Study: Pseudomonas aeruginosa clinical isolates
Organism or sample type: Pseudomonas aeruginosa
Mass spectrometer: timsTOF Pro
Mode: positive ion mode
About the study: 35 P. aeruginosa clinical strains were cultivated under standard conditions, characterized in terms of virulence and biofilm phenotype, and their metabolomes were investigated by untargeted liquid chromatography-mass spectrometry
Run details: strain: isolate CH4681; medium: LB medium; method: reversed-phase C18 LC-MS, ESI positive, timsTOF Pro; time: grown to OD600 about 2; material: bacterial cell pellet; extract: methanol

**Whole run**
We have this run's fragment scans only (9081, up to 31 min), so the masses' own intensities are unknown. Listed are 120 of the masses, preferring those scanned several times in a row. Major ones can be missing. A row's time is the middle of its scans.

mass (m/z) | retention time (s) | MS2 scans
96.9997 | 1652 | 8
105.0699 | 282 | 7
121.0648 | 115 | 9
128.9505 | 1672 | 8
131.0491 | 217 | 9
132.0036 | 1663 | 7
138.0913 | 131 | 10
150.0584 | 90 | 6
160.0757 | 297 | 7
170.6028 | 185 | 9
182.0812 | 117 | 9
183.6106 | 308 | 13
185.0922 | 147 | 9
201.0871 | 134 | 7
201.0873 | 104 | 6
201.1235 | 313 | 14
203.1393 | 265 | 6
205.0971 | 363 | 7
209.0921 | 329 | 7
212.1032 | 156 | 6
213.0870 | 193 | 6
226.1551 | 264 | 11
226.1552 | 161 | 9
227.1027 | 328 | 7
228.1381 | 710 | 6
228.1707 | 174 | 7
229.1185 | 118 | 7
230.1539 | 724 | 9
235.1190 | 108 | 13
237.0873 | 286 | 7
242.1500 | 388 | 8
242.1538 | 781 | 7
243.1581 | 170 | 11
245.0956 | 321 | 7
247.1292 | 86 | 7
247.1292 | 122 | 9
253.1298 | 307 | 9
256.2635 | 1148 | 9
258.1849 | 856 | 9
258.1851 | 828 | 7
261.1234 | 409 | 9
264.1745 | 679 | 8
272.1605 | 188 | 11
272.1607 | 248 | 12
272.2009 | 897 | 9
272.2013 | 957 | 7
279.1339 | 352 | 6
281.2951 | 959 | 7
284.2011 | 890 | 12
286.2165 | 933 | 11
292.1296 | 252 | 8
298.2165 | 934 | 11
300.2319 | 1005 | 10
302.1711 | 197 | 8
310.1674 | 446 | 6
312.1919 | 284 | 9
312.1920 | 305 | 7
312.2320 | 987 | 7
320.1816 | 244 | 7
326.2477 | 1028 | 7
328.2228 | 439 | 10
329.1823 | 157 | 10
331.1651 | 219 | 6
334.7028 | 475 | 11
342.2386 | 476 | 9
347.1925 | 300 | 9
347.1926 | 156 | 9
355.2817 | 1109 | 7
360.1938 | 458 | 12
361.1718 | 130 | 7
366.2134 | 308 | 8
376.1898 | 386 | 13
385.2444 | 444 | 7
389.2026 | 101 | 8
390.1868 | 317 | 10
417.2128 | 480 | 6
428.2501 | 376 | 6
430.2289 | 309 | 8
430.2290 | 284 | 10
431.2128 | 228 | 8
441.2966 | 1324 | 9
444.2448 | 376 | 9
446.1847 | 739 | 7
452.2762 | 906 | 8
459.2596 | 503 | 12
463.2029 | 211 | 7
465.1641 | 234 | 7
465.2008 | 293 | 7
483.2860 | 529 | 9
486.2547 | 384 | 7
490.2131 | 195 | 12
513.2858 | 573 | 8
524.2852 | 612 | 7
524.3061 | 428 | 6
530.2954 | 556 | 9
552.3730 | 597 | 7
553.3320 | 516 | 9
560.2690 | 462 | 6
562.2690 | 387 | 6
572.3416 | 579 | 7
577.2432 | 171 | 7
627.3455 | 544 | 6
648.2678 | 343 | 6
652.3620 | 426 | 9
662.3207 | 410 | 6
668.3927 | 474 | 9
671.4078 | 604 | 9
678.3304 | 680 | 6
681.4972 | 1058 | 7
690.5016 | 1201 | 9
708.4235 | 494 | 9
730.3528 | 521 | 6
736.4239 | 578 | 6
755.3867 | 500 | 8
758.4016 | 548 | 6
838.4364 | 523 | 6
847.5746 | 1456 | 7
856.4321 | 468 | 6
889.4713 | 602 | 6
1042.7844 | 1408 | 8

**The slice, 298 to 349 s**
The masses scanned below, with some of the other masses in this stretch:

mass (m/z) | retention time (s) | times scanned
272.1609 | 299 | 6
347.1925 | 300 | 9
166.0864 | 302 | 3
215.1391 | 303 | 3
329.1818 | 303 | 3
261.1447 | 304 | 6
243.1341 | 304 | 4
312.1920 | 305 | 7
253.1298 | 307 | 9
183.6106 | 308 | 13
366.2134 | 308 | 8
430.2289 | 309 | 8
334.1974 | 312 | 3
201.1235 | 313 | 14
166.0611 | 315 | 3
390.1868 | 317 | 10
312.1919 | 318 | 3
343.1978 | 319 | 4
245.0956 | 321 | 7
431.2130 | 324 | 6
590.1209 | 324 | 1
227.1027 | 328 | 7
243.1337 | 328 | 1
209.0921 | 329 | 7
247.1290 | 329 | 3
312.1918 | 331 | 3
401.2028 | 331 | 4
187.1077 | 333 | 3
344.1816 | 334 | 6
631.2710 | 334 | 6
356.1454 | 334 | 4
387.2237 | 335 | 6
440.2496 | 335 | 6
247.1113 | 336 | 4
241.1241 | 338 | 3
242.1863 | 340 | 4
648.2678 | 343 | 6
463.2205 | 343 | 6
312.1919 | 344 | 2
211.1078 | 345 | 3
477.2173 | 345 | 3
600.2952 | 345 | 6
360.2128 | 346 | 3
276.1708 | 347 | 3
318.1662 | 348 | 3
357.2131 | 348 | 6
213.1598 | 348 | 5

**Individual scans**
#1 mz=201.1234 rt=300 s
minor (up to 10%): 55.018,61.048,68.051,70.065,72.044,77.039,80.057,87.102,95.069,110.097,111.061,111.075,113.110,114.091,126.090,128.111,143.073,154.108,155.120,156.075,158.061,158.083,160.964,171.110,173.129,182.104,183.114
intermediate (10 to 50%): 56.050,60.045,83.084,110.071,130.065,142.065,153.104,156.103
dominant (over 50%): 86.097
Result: Composition C9H17N2O3+; not identified further.
Peak assignments:
  55.018 C3H3O+
  56.050 C3H6N+
  60.045 C2H6NO+
  70.065 C4H8N+
  72.044 C3H6NO+
  77.039 C6H5+
  86.097 C5H12N+
  110.097 C7H12N+ loss of C2H5NO3
  114.091 C6H12NO+ loss of C3H5NO2
  130.065 C9H8N+
  156.103 C8H14NO2+ loss of CH3NO
  173.129 C8H17N2O2+ loss of CO
Ranked candidates for C9H16N2O3 [M+H]+:
  CC(C)CC1N=C(O)C(CO)N=C1O: 38%
  Cyclo-(Ile-Ser), CCC(C)C1NC(=O)C(CO)NC1=O: 5%
  not listed: 57%

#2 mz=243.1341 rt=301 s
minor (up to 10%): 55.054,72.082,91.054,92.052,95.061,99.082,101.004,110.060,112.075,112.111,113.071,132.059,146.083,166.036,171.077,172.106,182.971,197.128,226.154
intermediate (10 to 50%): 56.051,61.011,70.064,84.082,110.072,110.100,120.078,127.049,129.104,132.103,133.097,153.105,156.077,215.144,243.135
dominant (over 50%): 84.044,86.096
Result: Composition C11H19N2O4+; not identified further. Class: Carboxylic acids and derivatives.
Peak assignments:
  55.054 C4H7+
  70.064 C4H8N+
  84.044 C4H6NO+
  86.096 C5H12N+
  91.054 C7H7+
  110.060 C6H8NO+
  112.075 C6H10NO+
  113.071 C5H9N2O+
  127.049 C5H7N2O2+
  133.097 C5H13N2O2+
  171.077 C7H11N2O3+ loss of C4H8O
  197.128 C10H17N2O2+ loss of CH2O2
  243.135 precursor
Ranked candidates for C11H18N2O4 [M+H]+:
  Pyroglutamylleucine, CC(C)CC(NC(=O)C1CCC(=O)N1)C(=O)O: 19%
  CC1OC(=O)C(C(C)C)N(C)C(=O)CNC1=O (in silico): 5%
  not listed: 76%

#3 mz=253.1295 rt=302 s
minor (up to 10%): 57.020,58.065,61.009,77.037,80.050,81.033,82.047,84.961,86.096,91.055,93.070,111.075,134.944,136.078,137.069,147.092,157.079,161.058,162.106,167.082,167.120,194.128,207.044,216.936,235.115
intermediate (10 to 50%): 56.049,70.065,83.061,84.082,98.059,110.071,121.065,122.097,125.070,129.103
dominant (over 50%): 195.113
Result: Composition C11H17N4O3+; not identified further. Class: Carboxylic acids and derivatives.
Peak assignments:
  56.049 C3H6N+
  58.065 C3H8N+
  70.065 C4H8N+
  80.050 C5H6N+
  81.033 C5H5O+
  83.061 C4H7N2+
  86.096 C5H12N+
  91.055 C7H7+
  93.070 C7H9+
  98.059 C5H8NO+
  110.071 C5H8N3+
  121.065 C8H9O+
  122.097 C8H12N+
  125.070 C6H9N2O+
  129.103 C6H13N2O+
  147.092 C9H11N2+
  167.082 C8H11N2O2+ loss of C3H6N2O
  194.128 C10H16N3O+ loss of CHNO2
  195.113 C10H15N2O2+ loss of CH2N2O

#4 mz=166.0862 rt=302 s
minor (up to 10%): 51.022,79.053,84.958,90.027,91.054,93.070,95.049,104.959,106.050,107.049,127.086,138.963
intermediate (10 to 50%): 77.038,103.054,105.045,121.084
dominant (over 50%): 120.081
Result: Composition C9H12NO2+; not identified further. Class: Carboxylic acids and derivatives. May be an in-source fragment.
Peak assignments:
  77.038 C6H5+ loss of C3H7NO2
  91.054 C7H7+ loss of C2H5NO2
  93.070 C7H9+ loss of C2H3NO2
  103.054 C8H7+ loss of CH5NO2
  120.081 C8H10N+ loss of CH2O2

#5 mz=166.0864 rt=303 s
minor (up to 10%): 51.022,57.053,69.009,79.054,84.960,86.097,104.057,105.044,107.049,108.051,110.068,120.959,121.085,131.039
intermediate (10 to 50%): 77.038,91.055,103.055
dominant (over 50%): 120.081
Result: Composition C9H12NO2+; not identified further. Class: Carboxylic acids and derivatives. May be an in-source fragment.
Peak assignments:
  77.038 C6H5+ loss of C3H7NO2
  79.054 C6H7+ loss of C3H5NO2
  91.055 C7H7+ loss of C2H5NO2
  103.055 C8H7+ loss of CH5NO2
  107.049 C7H7O+ loss of C2H5NO
  120.081 C8H10N+ loss of CH2O2

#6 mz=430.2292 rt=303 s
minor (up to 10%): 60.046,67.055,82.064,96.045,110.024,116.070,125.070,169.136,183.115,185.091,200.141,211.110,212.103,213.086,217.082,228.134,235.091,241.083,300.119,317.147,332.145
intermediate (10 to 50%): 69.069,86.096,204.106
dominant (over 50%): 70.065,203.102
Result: C18H32N5O7+; most likely C18H31N5O7 as [M+H]+. No structure assigned. Class: Polypeptides.
Peak assignments:
  69.069 C5H9+
  70.065 C4H8N+
  86.096 C5H12N+
  185.091 C8H13N2O3+
  203.102 C8H15N2O4+
  228.134 C10H18N3O3+
  300.119 C12H18N3O6+
  332.145 C13H22N3O7+ loss of C5H10N2
Ranked candidates for C18H31N5O7 [M+H]+:
  CCC(C)C(N)C(=O)NC(CC(N)=O)C(=O)N1CCCC1C(=O)NC(CO)C(=O)O (in silico): 14%
  not listed: 86%

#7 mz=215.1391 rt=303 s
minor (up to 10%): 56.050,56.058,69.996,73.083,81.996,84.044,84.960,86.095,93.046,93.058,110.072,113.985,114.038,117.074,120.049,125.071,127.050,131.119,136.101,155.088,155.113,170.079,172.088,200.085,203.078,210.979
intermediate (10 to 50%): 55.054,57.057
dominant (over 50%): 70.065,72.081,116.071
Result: [M+H]+ of C10H18N2O3. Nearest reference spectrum Valylproline, CC(C)C(N)C(=O)N1CCCC1C(=O)O; the fit is partial, so an isomer is as likely. Belongs to Organic acids and derivatives > Carboxylic acids and derivatives.
Peak assignments:
  55.054 C4H7+
  70.065 C4H8N+
  72.081 C4H10N+
  84.044 C4H6NO+
  116.071 C5H10NO2+ loss of C5H9NO
  125.071 C6H9N2O+ loss of C4H10O2

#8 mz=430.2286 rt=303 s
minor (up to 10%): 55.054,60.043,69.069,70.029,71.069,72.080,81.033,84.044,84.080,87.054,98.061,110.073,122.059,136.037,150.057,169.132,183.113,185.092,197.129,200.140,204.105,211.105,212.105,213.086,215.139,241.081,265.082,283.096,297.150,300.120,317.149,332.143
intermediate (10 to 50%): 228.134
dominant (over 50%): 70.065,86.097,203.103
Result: C18H32N5O7+; most likely C18H31N5O7 as [M+H]+. No structure assigned.
Peak assignments:
  55.054 C4H7+
  60.043 C2H6NO+
  69.069 C5H9+
  70.029 C3H4NO+
  70.065 C4H8N+
  72.080 C4H10N+
  81.033 C5H5O+
  84.080 C5H10N+
  86.097 C5H12N+
  122.059 C7H8NO+
  183.113 C9H15N2O2+
  185.092 C8H13N2O3+
  197.129 C10H17N2O2+
  200.140 C9H18N3O2+
  203.103 C8H15N2O4+
  213.086 C9H13N2O4+
  228.134 C10H18N3O3+
  317.149 C17H21N2O4+
Ranked candidates for C18H31N5O7 [M+H]+:
  CCC(C)C(N)C(=O)NC(CC(N)=O)C(=O)N1CCCC1C(=O)NC(CO)C(=O)O (in silico): 14%
  not listed: 86%

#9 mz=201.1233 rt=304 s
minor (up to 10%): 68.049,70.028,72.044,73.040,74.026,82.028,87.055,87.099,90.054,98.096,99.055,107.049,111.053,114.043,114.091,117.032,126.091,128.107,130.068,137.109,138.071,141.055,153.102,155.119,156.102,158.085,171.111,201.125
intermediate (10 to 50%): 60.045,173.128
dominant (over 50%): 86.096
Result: C9H17N2O3+; most likely C9H16N2O3 as [M+H]+. No structure assigned.
Peak assignments:
  60.045 C2H6NO+
  72.044 C3H6NO+
  73.040 C2H5N2O+
  86.096 C5H12N+
  87.055 C3H7N2O+
  114.091 C6H12NO+ loss of C3H5NO2
  126.091 C7H12NO+ loss of C2H5NO2
  128.107 C7H14NO+ loss of C2H3NO2
  156.102 C8H14NO2+ loss of CH3NO
  173.128 C8H17N2O2+ loss of CO
  201.125 precursor

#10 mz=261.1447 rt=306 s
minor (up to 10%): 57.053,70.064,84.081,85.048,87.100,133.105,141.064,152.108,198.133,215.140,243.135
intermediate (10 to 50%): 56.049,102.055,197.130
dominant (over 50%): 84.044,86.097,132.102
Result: [M+H]+ of C11H20N2O5; a weak lead is Glu-Leu, CC(C)CC(NC(=O)C(N)CCC(=O)O)C(=O)O or something close to it. Class: Carboxylic acids and derivatives.
Peak assignments:
  56.049 C3H6N+
  70.064 C4H8N+
  84.044 C4H6NO+
  86.097 C5H12N+
  102.055 C4H8NO2+
  132.102 C6H14NO2+
  243.135 C11H19N2O4+ loss of H2O
Ranked candidates for C11H20N2O5 [M+H]+:
  Glu-Leu, CC(C)CC(NC(=O)C(N)CCC(=O)O)C(=O)O: 49%
  glutamylisoleucine, CCC(C)C(NC(=O)C(N)CCC(=O)O)C(=O)O: 4%
  not listed: 47%

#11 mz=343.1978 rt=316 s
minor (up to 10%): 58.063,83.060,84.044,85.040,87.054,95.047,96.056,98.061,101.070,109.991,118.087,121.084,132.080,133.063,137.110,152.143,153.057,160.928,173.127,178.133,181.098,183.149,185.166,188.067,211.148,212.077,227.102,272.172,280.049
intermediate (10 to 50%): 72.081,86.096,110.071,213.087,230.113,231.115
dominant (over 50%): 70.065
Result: C15H27N4O5+; most likely C15H26N4O5 as [M+H]+. No structure assigned.
Peak assignments:
  70.065 C4H8N+
  72.081 C4H10N+
  83.060 C4H7N2+
  84.044 C4H6NO+
  86.096 C5H12N+
  110.071 C5H8N3+
  132.080 C9H10N+
  152.143 C10H18N+
  183.149 C10H19N2O+
  213.087 C9H13N2O4+
  230.113 C9H16N3O4+
Ranked candidates for C15H26N4O5 [M+H]+:
  Leu-Pro-Asn, CC(C)CC(N)C(=O)N1CCCC1C(=O)NC(CC(N)=O)C(=O)O: 7%
  Ile-Pro-Asn, CCC(C)C(N)C(=O)N1CCCC1C(=O)NC(CC(N)=O)C(=O)O: 4%
  not listed: 89%

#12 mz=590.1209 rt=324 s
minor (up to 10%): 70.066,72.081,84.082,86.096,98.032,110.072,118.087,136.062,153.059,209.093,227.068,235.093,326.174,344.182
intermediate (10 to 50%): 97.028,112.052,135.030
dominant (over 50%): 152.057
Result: C19H25N7O13P+; most likely C19H24N7O13P as [M+H]+. No structure assigned. Class: Purine nucleotides.
Peak assignments:
  72.081 C4H10N+
  97.028 C5H5O2+
  135.030 C5H3N4O+
  152.057 C5H6N5O+
Ranked candidates for C19H24N7O13P [M+H]+:
  N=c1nc(O)c2ncn(C3OC(COP(=O)(O)OC4C(O)C(CO)OC4n4ccc(O)nc4=O)C(O)C3O)c2[nH]1: 9%
  Nc1nc2c(ncn2C2OC(CO)C(OP(=O)(O)OCC3OC(n4ccc(=O)[nH]c4=O)C(O)C3O)C2O)c(=O)[nH]1: 7%
  Nc1nc2c(ncn2C2OC(COP(=O)(O)OC3C(CO)OC(n4ccc(=O)[nH]c4=O)C3O)C(O)C2O)c(=O)[nH]1: 5%
  Nc1nc2c(ncn2C2OC(COP(=O)(O)OC3CC(O)(n4ccc(=O)[nH]c4=O)OC3CO)C(O)C2O)c(=O)[nH]1: 4%
  Nc1nc2c(ncn2C2OC(CO)C(O)C2OP(=O)(O)OC2C(O)C(CO)OC2n2ccc(=O)[nH]c2=O)c(=O)[nH]1: 3%
  not listed: 72%

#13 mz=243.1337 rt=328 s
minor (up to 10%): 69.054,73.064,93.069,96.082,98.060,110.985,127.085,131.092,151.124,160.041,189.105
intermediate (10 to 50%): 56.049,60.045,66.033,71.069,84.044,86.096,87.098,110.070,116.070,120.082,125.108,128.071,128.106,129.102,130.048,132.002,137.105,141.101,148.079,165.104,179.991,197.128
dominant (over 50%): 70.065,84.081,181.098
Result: Tentative composition C11H19N2O4+.
Peak assignments:
  56.049 C3H6N+
  60.045 C2H6NO+
  66.033 C4H4N+
  70.065 C4H8N+
  84.044 C4H6NO+
  84.081 C5H10N+
  86.096 C5H12N+
  93.069 C7H9+
  96.082 C6H10N+
  98.060 C5H8NO+
  116.070 C5H10NO2+
  125.108 C7H13N2+
  128.071 C6H10NO2+
  128.106 C7H14NO+
  129.102 C6H13N2O+
  151.124 C9H15N2+ loss of C2H4O4
  197.128 C10H17N2O2+ loss of CH2O2

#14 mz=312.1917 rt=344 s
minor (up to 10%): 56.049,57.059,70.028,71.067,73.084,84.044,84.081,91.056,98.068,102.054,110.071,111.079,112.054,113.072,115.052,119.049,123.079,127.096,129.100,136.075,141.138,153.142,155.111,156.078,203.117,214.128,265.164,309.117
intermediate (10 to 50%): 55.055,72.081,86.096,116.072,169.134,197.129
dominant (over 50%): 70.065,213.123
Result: Formula C15H25N3O4, ion [M+H]+. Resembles Val-pro-pro (CC(C)C(N)C(=O)N1CCCC1C(=O)N1CCCC1C(=O)O) but not peak for peak; possibly an isomer. Compound class: Polypeptides.
Peak assignments:
  70.065 C4H8N+
  72.081 C4H10N+
  116.072 C5H10NO2+
  169.134 C9H17N2O+
  197.129 C10H17N2O2+
  213.123 C10H17N2O3+ loss of C5H9NO

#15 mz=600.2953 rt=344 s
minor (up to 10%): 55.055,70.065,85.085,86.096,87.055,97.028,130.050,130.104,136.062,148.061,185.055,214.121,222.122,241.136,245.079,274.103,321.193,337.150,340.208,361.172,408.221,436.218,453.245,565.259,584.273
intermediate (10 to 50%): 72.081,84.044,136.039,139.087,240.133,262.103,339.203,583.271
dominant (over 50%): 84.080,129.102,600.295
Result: C25H42N7O10+; most likely C25H41N7O10 as [M+H]+. No structure assigned. Class: Peptidomimetics.
Peak assignments:
  70.065 C4H8N+
  72.081 C4H10N+
  84.044 C4H6NO+
  84.080 C5H10N+
  86.096 C5H12N+
  87.055 C3H7N2O+
  97.028 C5H5O2+
  129.102 C6H13N2O+
  130.050 C5H8NO3+
  136.039 C7H6NO2+
  136.062 C5H6N5+
  139.087 C7H11N2O+
  148.061 C5H10NO4+
  185.055 C7H9N2O4+
  240.133 C11H18N3O3+
  262.103 C9H16N3O6+
  274.103 C10H16N3O6+
  339.203 C16H27N4O4+
  361.172 C14H25N4O7+
  408.221 C14H30N7O7+
  583.271 C25H39N6O10+ loss of NH3
  600.295 precursor
Ranked candidates for C25H41N7O10 [M+H]+:
  CC(C)C(NC(=O)C(CCCCN)NC(=O)C1CCC(=O)N1)C(=O)NC(CC(N)=O)C(=O)NC(CCC(=O)O)C(=O)O (in silico): 18%
  not listed: 82%

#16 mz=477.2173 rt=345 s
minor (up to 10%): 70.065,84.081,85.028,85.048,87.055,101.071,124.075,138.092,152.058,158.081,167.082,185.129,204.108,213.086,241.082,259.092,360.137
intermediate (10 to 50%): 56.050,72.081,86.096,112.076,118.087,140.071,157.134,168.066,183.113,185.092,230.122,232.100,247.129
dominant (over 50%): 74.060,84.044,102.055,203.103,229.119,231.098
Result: C19H33N4O10+; most likely C19H32N4O10 as [M+H]+. No structure assigned. Class: Polypeptides.
Peak assignments:
  56.050 C3H6N+
  70.065 C4H8N+
  72.081 C4H10N+
  74.060 C3H8NO+
  84.044 C4H6NO+
  84.081 C5H10N+
  85.028 C4H5O2+
  86.096 C5H12N+
  87.055 C3H7N2O+
  101.071 C4H9N2O+
  102.055 C4H8NO2+
  112.076 C6H10NO+
  118.087 C5H12NO2+
  124.075 C7H10NO+
  138.092 C8H12NO+
  140.071 C7H10NO2+
  157.134 C8H17N2O+
  158.081 C7H12NO3+
  167.082 C8H11N2O2+
  168.066 C8H10NO3+
  183.113 C9H15N2O2+
  185.092 C8H13N2O3+
  185.129 C9H17N2O2+
  203.103 C8H15N2O4+
  213.086 C9H13N2O4+
  229.119 C10H17N2O4+
  231.098 C9H15N2O5+
  241.082 C10H13N2O5+
  247.129 C10H19N2O5+
  259.092 C10H15N2O6+
Ranked candidates for C19H32N4O10 [M+H]+:
  CC(C)C(NC(=O)C(CCC(=O)O)NC(=O)C(CCC(=O)O)NC(=O)C(N)C(C)O)C(=O)O (in silico): 16%
  not listed: 84%

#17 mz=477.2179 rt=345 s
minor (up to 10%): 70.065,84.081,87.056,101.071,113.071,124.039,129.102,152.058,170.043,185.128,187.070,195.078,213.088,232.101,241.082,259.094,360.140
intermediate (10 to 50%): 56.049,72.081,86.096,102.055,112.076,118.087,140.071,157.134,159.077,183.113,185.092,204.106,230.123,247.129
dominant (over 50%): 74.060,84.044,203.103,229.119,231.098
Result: C19H33N4O10+; most likely C19H32N4O10 as [M+H]+. No structure assigned. Class: Polypeptides.
Peak assignments:
  56.049 C3H6N+
  70.065 C4H8N+
  72.081 C4H10N+
  74.060 C3H8NO+
  84.044 C4H6NO+
  84.081 C5H10N+
  86.096 C5H12N+
  101.071 C4H9N2O+
  102.055 C4H8NO2+
  112.076 C6H10NO+
  113.071 C5H9N2O+
  118.087 C5H12NO2+
  124.039 C6H6NO2+
  129.102 C6H13N2O+
  140.071 C7H10NO2+
  157.134 C8H17N2O+
  159.077 C6H11N2O3+
  183.113 C9H15N2O2+
  185.092 C8H13N2O3+
  185.128 C9H17N2O2+
  187.070 C7H11N2O4+
  203.103 C8H15N2O4+
  213.088 C9H13N2O4+
  229.119 C10H17N2O4+
  231.098 C9H15N2O5+
  241.082 C10H13N2O5+
  247.129 C10H19N2O5+
  360.140 C14H22N3O8+
Ranked candidates for C19H32N4O10 [M+H]+:
  CC(C)C(NC(=O)C(CCC(=O)O)NC(=O)C(CCC(=O)O)NC(=O)C(N)C(C)O)C(=O)O (in silico): 16%
  not listed: 84%

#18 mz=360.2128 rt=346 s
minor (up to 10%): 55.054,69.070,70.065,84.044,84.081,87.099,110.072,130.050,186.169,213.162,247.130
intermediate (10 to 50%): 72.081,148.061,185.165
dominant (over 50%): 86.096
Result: C16H30N3O6+; most likely C16H29N3O6 as [M+H]+. No structure assigned. Class: Polypeptides.
Peak assignments:
  69.070 C5H9+
  70.065 C4H8N+
  72.081 C4H10N+
  84.044 C4H6NO+
  86.096 C5H12N+
  130.050 C5H8NO3+
  148.061 C5H10NO4+
  185.165 C10H21N2O+
Ranked candidates for C16H29N3O6 [M+H]+:
  Ile-Val-Glu, CCC(C)C(N)C(=O)NC(C(=O)NC(CCC(=O)O)C(=O)O)C(C)C: 48%
  Leu-Val-Glu, CC(C)CC(N)C(=O)NC(C(=O)NC(CCC(=O)O)C(=O)O)C(C)C: 6%
  Val-Ile-Glu, CCC(C)C(NC(=O)C(N)C(C)C)C(=O)NC(CCC(=O)O)C(=O)O: 4%
  not listed: 42%

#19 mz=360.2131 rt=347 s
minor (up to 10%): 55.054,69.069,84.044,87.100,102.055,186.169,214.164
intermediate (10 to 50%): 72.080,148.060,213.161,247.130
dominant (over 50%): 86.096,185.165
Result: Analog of Leucylvaline (CC(C)CC(N)C(=O)NC(C(=O)O)C(C)C); mass difference +129.0426, +C5H7NO3. That gives C16H29N3O6 ([M+H]+). The link is tentative.
Peak assignments:
  55.054 C4H7+
  69.069 C5H9+
  72.080 C4H10N+
  86.096 C5H12N+
  185.165 C10H21N2O+

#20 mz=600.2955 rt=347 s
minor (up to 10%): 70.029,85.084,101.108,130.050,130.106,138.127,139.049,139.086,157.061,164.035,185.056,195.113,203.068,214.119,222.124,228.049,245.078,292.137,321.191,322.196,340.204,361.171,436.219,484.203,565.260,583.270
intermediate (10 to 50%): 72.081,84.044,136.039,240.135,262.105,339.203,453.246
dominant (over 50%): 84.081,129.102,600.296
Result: C25H42N7O10+; most likely C25H41N7O10 as [M+H]+. No structure assigned.
Peak assignments:
  70.029 C3H4NO+
  72.081 C4H10N+
  84.044 C4H6NO+
  84.081 C5H10N+
  129.102 C6H13N2O+
  130.050 C5H8NO3+
  136.039 C7H6NO2+
  139.086 C7H11N2O+
  157.061 C6H9N2O3+
  185.056 C7H9N2O4+
  203.068 C8H7N6O+
  214.119 C9H16N3O3+
  222.124 C11H16N3O2+
  240.135 C11H18N3O3+
  245.078 C10H9N6O2+
  262.105 C10H12N7O2+
  339.203 C16H27N4O4+
  361.171 C14H25N4O7+
  453.246 C20H33N6O6+
  484.203 C20H30N5O9+
  583.270 C25H39N6O10+ loss of NH3
  600.296 precursor
Ranked candidates for C25H41N7O10 [M+H]+:
  CC(C)C(NC(=O)C(CCCCN)NC(=O)C1CCC(=O)N1)C(=O)NC(CC(N)=O)C(=O)NC(CCC(=O)O)C(=O)O (in silico): 18%
  not listed: 82%

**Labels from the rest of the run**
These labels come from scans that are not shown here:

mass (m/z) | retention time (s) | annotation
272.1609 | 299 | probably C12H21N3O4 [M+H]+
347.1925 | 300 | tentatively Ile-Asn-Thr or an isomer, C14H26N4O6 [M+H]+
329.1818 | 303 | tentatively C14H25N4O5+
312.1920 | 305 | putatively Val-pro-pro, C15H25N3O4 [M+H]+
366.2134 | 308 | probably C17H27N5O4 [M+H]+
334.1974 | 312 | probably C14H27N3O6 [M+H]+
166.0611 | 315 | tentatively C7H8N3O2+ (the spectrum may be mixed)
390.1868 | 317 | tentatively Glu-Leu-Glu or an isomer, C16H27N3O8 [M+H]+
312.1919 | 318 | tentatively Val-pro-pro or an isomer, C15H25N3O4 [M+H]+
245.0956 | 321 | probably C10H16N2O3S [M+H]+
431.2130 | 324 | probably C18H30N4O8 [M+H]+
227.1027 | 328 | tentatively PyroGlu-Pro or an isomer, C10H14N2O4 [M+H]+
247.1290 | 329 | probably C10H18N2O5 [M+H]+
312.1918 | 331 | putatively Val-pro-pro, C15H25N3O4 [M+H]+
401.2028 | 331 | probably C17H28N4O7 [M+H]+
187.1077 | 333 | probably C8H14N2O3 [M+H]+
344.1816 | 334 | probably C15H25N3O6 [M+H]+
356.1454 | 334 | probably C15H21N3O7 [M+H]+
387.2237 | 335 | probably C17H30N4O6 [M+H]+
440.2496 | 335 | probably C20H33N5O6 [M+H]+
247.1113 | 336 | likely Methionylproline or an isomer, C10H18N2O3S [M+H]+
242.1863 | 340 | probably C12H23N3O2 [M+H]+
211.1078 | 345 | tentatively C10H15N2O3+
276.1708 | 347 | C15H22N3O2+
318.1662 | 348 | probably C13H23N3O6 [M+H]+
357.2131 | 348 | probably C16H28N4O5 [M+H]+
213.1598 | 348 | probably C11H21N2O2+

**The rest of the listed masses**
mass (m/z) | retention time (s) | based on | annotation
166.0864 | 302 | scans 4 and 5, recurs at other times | C9H12NO2+ (perhaps background, or a peak's tail)
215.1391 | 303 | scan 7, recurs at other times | tentatively Valylproline or an isomer, C10H18N2O3 [M+H]+ (perhaps background, or a peak's tail)
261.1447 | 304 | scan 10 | tentatively Glu-Leu or an isomer, C11H20N2O5 [M+H]+
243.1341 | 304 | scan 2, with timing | probably [M+H-H2O]+ of the molecule that gives 261.1447 (tentatively Glu-Leu or an isomer)
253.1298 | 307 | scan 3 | C11H17N4O3+
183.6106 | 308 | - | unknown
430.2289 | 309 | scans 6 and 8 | probably C18H31N5O7 [M+H]+
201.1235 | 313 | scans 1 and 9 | probably C9H16N2O3 [M+H]+
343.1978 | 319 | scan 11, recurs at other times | probably C15H26N4O5 [M+H]+ (perhaps background, or a peak's tail)
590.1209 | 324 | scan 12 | probably C19H24N7O13P [M+H]+
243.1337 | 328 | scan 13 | tentatively C11H19N2O4+
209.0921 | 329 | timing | probably [M+H-H2O]+ of the molecule that gives 227.1027 (tentatively PyroGlu-Pro or an isomer)
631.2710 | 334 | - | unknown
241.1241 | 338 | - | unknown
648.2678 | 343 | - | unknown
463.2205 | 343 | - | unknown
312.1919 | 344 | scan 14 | tentatively Val-pro-pro or an isomer, C15H25N3O4 [M+H]+
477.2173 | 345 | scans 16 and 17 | probably C19H32N4O10 [M+H]+
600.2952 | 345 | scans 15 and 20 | probably C25H41N7O10 [M+H]+
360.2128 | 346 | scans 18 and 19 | probably C16H29N3O6 [M+H]+

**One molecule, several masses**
- At 304 s, 2 masses probably come from one molecule, tentatively Glu-Leu or an isomer (C11H20N2O5): 261.1447 [M+H]+ and 243.1341 [M+H-H2O]+.
- At 328 s, 2 masses probably come from one molecule, tentatively PyroGlu-Pro or an isomer (C10H14N2O4): 227.1027 [M+H]+ and 209.0921 [M+H-H2O]+.